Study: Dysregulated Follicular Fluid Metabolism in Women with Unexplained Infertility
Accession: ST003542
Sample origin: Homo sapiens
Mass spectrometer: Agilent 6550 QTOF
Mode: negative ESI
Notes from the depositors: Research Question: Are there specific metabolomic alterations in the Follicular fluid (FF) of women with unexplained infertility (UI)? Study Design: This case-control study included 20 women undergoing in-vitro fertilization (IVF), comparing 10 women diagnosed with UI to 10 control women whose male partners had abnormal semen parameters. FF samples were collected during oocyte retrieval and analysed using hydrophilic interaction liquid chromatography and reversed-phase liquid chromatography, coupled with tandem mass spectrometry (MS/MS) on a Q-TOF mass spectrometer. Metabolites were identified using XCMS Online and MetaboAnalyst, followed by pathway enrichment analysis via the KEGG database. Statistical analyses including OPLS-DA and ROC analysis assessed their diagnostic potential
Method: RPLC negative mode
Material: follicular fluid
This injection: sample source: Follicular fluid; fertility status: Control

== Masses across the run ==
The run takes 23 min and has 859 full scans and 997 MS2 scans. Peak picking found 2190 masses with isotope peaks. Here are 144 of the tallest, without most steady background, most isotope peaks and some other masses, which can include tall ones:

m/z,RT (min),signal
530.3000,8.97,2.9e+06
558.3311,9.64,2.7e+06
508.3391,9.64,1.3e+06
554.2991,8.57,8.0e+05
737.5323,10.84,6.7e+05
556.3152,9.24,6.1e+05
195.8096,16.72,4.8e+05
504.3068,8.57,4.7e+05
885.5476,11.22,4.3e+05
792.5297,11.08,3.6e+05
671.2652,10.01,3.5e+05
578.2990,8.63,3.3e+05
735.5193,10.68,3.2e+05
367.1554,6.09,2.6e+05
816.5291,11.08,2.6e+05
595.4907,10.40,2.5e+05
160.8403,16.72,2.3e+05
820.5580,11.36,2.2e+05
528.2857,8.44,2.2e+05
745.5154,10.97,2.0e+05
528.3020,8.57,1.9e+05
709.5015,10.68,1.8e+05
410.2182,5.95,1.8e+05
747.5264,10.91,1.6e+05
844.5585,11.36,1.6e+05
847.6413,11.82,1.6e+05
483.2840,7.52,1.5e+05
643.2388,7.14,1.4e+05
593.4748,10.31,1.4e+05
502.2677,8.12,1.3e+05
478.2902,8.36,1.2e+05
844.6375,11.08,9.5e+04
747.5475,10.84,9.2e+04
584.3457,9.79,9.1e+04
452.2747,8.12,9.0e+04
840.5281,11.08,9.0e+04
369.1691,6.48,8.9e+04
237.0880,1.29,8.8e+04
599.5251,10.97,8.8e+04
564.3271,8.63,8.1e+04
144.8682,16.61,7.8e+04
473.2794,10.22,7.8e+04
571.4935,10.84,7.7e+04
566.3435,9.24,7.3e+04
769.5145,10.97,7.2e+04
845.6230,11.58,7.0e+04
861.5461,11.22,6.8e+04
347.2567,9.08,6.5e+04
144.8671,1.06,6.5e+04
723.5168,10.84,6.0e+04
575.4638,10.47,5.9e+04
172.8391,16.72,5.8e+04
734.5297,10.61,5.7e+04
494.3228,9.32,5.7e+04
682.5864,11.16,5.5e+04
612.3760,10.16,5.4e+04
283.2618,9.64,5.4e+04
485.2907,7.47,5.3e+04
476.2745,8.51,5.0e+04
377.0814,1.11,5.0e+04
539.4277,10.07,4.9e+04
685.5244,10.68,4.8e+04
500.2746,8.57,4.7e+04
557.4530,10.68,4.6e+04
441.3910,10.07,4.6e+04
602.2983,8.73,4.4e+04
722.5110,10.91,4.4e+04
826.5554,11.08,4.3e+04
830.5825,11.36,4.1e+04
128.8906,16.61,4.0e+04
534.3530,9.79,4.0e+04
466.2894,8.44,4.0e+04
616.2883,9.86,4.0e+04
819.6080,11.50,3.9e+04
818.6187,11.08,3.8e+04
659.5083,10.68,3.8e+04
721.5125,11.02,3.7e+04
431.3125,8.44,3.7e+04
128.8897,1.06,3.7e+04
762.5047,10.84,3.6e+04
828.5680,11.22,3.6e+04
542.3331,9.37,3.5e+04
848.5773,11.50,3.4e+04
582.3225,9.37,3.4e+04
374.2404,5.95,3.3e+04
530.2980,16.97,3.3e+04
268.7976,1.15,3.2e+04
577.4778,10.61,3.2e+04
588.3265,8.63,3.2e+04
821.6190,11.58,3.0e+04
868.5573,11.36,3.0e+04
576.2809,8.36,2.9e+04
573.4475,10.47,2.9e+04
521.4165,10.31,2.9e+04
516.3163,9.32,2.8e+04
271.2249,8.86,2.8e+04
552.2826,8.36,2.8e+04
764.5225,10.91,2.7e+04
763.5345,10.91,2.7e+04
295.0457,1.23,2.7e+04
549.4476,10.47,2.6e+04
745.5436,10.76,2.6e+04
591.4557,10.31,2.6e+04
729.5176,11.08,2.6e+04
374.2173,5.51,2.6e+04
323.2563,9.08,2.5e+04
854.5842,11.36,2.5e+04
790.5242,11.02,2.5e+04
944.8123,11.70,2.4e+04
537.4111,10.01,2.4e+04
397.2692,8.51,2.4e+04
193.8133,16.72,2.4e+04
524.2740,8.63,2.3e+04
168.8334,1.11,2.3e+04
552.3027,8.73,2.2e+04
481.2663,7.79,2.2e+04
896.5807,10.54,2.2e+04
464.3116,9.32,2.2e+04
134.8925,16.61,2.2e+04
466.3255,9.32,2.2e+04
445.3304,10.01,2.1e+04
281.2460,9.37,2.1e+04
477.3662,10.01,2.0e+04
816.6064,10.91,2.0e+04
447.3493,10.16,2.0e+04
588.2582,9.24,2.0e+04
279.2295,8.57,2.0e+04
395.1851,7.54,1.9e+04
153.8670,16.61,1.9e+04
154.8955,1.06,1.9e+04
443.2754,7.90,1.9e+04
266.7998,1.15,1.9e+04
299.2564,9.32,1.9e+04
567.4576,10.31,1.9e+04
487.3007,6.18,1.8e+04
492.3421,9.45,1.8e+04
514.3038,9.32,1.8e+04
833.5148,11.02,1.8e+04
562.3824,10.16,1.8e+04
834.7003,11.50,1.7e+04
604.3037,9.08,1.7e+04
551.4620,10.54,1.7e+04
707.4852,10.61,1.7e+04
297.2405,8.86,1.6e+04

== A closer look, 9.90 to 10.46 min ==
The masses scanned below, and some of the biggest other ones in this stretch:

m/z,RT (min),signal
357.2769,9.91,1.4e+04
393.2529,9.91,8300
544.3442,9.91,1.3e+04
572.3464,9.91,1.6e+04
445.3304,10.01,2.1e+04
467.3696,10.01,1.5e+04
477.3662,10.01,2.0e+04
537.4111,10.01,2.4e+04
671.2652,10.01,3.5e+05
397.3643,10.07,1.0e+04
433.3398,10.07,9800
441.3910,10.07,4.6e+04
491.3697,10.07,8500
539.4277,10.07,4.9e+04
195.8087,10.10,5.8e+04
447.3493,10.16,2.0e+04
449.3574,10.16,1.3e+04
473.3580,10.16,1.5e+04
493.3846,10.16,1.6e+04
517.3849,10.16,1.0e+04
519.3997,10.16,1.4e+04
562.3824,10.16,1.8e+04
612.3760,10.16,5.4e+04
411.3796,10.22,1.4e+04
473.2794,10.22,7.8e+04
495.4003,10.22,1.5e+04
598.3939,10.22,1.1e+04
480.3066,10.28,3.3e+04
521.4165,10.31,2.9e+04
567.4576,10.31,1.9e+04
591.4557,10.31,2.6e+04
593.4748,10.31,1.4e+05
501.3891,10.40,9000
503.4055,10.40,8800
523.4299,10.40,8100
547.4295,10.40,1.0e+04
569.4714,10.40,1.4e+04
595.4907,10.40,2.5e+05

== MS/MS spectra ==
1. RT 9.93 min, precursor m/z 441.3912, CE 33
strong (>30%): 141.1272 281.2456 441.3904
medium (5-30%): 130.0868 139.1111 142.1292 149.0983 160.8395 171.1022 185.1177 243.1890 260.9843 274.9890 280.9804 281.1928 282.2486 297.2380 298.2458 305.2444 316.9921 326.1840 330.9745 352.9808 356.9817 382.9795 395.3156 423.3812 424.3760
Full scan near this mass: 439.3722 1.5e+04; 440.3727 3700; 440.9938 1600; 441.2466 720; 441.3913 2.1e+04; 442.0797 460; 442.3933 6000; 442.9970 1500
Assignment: Ion formula probably C27H53O4-.
Ranked candidates:
- hexacosanoate, CCCCCCCCCCCCCCCCCCCCCCCCCC(=O)O as [M+HCOO]-, p=15%
- 9,9-di(nonoxy)nonanoic acid, CCCCCCCCCOC(CCCCCCCC(=O)O)OCCCCCCCCC as [M-H]-, p=3%
- not listed, p=82%
Assigned peaks:
- 441.3904: C27H53O4- precursor
- 423.3812: C27H51O3-
- 281.2456: C18H33O2-
- 185.1177: C10H17O3-
- 171.1022: C9H15O3-
- 141.1272: C9H17O-
- 139.1111: C9H15O-

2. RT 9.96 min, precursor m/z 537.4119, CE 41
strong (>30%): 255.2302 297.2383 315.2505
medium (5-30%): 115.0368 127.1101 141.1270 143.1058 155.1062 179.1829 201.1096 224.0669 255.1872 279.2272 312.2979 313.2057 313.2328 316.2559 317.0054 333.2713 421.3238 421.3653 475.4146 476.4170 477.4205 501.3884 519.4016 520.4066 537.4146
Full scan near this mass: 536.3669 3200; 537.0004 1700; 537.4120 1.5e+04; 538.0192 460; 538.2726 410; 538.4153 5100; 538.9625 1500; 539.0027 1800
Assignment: Ion formula probably C32H57O6-. This spectrum alone may not be enough to confirm it.
Assigned peaks:
- 537.4146: C32H57O6- precursor
- 519.4016: C32H55O5-
- 501.3884: C32H53O4-
- 475.4146: C31H55O3-
- 421.3653: C27H49O3-
- 315.2505: C18H35O4-
- 255.2302: C16H31O2-
- 224.0669: C11H12O5-•
- 155.1062: C9H15O2-
- 143.1058: C8H15O2-
- 141.1270: C9H17O-

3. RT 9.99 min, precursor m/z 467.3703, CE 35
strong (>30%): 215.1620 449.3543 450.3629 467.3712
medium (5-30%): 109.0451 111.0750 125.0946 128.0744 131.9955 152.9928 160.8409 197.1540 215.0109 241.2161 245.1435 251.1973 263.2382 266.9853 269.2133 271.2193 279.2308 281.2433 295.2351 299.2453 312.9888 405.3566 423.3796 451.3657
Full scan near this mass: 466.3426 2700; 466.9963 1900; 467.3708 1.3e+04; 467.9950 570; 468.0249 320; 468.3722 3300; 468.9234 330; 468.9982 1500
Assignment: Ion formula probably C28H51O5-. This scan alone may not settle the call. Much of the strong signal is not assigned to this ion.

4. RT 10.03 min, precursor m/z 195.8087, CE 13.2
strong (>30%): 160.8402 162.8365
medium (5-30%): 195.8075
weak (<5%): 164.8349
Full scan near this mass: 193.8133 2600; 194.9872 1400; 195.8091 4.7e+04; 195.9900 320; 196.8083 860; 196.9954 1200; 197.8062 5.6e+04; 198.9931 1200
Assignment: Likely inorganic or metal-containing ion.

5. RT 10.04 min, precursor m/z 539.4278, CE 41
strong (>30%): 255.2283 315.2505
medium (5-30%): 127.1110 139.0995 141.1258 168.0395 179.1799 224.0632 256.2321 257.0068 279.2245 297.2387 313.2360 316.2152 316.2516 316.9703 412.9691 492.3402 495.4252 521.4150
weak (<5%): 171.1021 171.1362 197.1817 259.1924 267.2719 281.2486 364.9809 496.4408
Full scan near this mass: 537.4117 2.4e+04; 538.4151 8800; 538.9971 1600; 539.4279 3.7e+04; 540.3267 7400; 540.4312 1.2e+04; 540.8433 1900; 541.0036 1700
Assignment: Ion formula probably C32H59O6-. This scan alone may not settle the call.
Assigned peaks:
- 521.4150: C32H57O5-
- 315.2505: C18H35O4-
- 313.2360: C18H33O4-
- 179.1799: C13H23-
- 171.1021: C9H15O3-
- 127.1110: C8H15O-

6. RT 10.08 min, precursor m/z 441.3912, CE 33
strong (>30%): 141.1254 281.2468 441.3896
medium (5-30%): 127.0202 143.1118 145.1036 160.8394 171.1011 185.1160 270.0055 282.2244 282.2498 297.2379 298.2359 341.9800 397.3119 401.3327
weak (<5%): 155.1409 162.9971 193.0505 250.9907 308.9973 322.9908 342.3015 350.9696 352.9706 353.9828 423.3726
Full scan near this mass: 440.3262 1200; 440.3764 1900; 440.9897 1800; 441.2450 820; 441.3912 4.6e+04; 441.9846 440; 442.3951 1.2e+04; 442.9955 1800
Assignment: Ion formula probably C27H53O4-.
Assigned peaks:
- 441.3896: C27H53O4- precursor
- 281.2468: C18H33O2-
- 185.1160: C10H17O3-
- 171.1011: C9H15O3-

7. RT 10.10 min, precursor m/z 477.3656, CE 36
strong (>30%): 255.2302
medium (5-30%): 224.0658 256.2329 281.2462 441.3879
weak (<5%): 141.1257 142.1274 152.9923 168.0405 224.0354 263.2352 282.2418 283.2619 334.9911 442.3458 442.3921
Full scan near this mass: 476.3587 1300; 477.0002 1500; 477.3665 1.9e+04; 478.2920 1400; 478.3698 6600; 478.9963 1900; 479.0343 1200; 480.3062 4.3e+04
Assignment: Losses from the precursor: HCl to 441.3879. Ranked ion formulas (unconfirmed): C28H49N2O4- 0.42.

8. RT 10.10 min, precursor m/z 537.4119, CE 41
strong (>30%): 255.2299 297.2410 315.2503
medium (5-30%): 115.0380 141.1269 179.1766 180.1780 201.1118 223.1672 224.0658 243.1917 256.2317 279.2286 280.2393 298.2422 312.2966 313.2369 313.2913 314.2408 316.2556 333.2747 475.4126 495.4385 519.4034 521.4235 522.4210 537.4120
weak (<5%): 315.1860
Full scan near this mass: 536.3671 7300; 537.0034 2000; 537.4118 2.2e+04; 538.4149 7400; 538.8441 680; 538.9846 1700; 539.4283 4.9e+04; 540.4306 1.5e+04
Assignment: Ion formula probably C32H57O6-. This spectrum alone may not be enough to confirm it.
Assigned peaks:
- 537.4120: C32H57O6- precursor
- 519.4034: C32H55O5-
- 475.4126: C31H55O3-
- 315.2503: C18H35O4-
- 313.2369: C18H33O4-
- 297.2410: C18H33O3-
- 255.2299: C16H31O2-
- 201.1118: C10H17O4-
- 141.1269: C9H17O-

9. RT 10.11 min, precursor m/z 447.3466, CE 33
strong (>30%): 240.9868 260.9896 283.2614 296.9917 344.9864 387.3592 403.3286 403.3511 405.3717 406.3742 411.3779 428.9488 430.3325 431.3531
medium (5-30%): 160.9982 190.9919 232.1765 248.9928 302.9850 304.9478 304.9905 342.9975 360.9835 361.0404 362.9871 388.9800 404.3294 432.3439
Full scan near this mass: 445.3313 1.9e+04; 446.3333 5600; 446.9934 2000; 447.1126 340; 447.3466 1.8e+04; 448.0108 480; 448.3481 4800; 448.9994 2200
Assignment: Ion formula probably C28H47O4-. This scan alone may not settle the call. Much of the strong signal is not assigned to this ion.

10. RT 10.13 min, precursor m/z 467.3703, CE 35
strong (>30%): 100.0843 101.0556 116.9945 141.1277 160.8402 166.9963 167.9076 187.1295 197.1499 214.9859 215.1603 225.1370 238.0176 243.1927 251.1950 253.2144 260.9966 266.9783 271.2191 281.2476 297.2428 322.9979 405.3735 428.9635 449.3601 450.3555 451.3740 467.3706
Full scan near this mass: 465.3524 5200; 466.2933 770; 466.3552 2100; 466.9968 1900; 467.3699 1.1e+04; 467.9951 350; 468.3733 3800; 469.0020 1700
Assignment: Ion formula probably C28H51O5-. Much of the strong signal is not assigned to this ion.

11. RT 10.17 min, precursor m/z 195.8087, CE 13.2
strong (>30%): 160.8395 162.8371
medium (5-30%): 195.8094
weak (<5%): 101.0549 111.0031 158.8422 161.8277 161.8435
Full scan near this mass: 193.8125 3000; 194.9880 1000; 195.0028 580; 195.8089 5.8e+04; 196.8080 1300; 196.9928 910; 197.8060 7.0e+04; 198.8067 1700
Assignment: Likely inorganic or metal-containing ion.

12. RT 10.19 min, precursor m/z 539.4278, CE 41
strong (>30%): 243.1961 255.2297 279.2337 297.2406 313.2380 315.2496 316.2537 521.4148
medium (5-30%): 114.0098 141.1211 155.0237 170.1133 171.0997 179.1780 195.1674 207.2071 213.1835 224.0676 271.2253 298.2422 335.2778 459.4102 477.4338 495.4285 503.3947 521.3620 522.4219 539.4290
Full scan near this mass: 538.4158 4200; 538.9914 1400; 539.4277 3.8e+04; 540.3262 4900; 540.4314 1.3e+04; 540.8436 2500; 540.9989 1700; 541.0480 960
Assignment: Ion formula probably C32H59O6-.
Assigned peaks:
- 539.4290: C32H59O6- precursor
- 522.4219: C32H58O5-•
- 521.4148: C32H57O5-
- 335.2778: C18H39O5-
- 315.2496: C18H35O4-
- 297.2406: C18H33O3-
- 271.2253: C16H31O3-
- 255.2297: C16H31O2-
- 213.1835: C13H25O2-
- 179.1780: C13H23-

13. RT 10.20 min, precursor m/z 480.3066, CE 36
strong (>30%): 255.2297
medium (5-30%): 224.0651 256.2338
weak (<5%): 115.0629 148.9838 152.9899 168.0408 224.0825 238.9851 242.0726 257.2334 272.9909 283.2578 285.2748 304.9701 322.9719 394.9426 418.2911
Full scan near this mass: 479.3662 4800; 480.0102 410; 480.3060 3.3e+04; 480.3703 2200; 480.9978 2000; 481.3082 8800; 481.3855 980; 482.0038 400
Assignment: Likely formula C23H48NO7P ([M-H]-, ion C23H47NO7P-). Class: Glycerophospholipids.
Ranked candidates for C23H48NO7P [M-H]-:
- CCCCCCCCCCCCCCCC(=O)OCC(O)COP(=O)(O)OCCN(C)C, p=26%
- CCCCCCCCCCCCCCCC(=O)OC(COCC)COP(=O)(O)OCCN, p=5%
- not listed, p=69%
Assigned peaks:
- 255.2297: C16H31O2-

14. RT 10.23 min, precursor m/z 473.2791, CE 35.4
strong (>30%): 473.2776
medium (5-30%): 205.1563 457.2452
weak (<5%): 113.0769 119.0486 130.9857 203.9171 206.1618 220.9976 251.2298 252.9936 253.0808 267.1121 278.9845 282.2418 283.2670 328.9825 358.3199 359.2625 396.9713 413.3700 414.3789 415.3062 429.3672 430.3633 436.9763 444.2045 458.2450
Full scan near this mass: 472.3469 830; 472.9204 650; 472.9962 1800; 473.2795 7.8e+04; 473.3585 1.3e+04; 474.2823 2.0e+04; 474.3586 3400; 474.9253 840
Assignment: Ion formula C28H42O4P-; adduct and structure open. This scan alone may not settle the call.

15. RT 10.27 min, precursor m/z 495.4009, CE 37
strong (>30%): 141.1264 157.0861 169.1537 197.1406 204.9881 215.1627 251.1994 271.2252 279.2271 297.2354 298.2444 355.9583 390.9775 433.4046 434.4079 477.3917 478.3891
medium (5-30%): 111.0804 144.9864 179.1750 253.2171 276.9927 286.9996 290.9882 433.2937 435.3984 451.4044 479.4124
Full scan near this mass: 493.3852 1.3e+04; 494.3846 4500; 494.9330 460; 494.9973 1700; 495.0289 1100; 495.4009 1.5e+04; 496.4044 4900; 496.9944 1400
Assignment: Ion formula probably C30H55O5-. Much of the strong signal is not assigned to this ion.

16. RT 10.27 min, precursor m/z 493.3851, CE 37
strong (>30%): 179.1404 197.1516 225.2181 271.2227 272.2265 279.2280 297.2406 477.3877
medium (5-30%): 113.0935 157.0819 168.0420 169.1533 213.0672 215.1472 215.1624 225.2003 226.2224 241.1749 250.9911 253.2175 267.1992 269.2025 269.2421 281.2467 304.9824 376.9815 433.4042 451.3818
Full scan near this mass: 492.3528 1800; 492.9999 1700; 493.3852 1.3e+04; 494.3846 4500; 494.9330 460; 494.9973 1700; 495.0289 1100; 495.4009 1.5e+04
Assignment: Ion formula probably C30H53O5-. This scan alone may not settle the call. Much of the strong signal is not assigned to this ion.

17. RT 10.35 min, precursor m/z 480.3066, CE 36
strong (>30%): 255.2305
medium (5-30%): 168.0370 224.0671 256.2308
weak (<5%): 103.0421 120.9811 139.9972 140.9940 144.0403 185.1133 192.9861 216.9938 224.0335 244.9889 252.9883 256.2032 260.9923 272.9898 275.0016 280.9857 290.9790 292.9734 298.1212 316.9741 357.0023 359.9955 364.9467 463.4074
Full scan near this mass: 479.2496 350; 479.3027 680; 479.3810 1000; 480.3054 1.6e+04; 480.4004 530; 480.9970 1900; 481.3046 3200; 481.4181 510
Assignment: Likely formula C23H48NO7P ([M-H]-, ion C23H47NO7P-). Class: Glycerophospholipids.
Ranked candidates for C23H48NO7P [M-H]-:
- CCCCCCCCCCCCCCCC(=O)OCC(O)COP(=O)(O)OCCN(C)C, p=38%
- CCCCCCCCCCCCCCCC(=O)OC(COCC)COP(=O)(O)OCCN, p=12%
- CCCCCCCCCCCCCCCC(=O)OCC(CO)OP(=O)(O)OCCN(C)C, p=3%
- not listed, p=47%
Assigned peaks:
- 255.2305: C16H31O2-
- 224.0671: C7H15NO5P-

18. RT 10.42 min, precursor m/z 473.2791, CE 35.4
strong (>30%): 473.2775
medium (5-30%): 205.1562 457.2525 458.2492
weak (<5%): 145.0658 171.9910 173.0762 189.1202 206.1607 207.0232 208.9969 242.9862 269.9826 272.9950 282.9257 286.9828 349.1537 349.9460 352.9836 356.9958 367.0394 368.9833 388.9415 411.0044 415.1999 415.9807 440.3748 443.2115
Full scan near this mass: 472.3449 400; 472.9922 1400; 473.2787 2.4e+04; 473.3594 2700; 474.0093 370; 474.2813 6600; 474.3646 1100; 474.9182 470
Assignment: Ion formula C28H42O4P-; adduct and structure open. This scan alone may not settle the call.

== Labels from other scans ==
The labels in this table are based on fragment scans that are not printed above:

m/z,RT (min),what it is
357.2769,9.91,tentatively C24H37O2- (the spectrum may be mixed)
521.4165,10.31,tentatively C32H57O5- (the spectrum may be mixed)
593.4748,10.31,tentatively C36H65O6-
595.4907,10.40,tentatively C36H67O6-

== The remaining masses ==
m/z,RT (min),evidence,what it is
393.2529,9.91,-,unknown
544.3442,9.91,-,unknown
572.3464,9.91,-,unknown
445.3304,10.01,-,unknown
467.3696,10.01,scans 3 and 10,tentatively C28H51O5- (the spectrum may be mixed)
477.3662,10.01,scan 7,unknown
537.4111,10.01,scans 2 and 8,tentatively C32H57O6-
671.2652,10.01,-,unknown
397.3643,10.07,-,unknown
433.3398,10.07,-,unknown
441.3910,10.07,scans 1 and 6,tentatively C27H53O4-
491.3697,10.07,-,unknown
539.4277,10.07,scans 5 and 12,tentatively C32H59O6-
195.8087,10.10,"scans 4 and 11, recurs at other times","probably an inorganic or metal-containing ion (perhaps background, or a peak's tail)"
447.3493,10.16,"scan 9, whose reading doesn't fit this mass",unknown
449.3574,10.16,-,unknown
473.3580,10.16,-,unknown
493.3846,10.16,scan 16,tentatively C30H53O5- (the spectrum may be mixed)
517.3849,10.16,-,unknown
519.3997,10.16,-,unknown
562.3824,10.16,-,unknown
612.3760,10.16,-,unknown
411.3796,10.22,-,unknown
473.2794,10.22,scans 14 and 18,probably C28H42O4P-
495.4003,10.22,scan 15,tentatively C30H55O5- (the spectrum may be mixed)
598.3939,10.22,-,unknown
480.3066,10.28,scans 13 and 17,probably C23H48NO7P [M-H]-
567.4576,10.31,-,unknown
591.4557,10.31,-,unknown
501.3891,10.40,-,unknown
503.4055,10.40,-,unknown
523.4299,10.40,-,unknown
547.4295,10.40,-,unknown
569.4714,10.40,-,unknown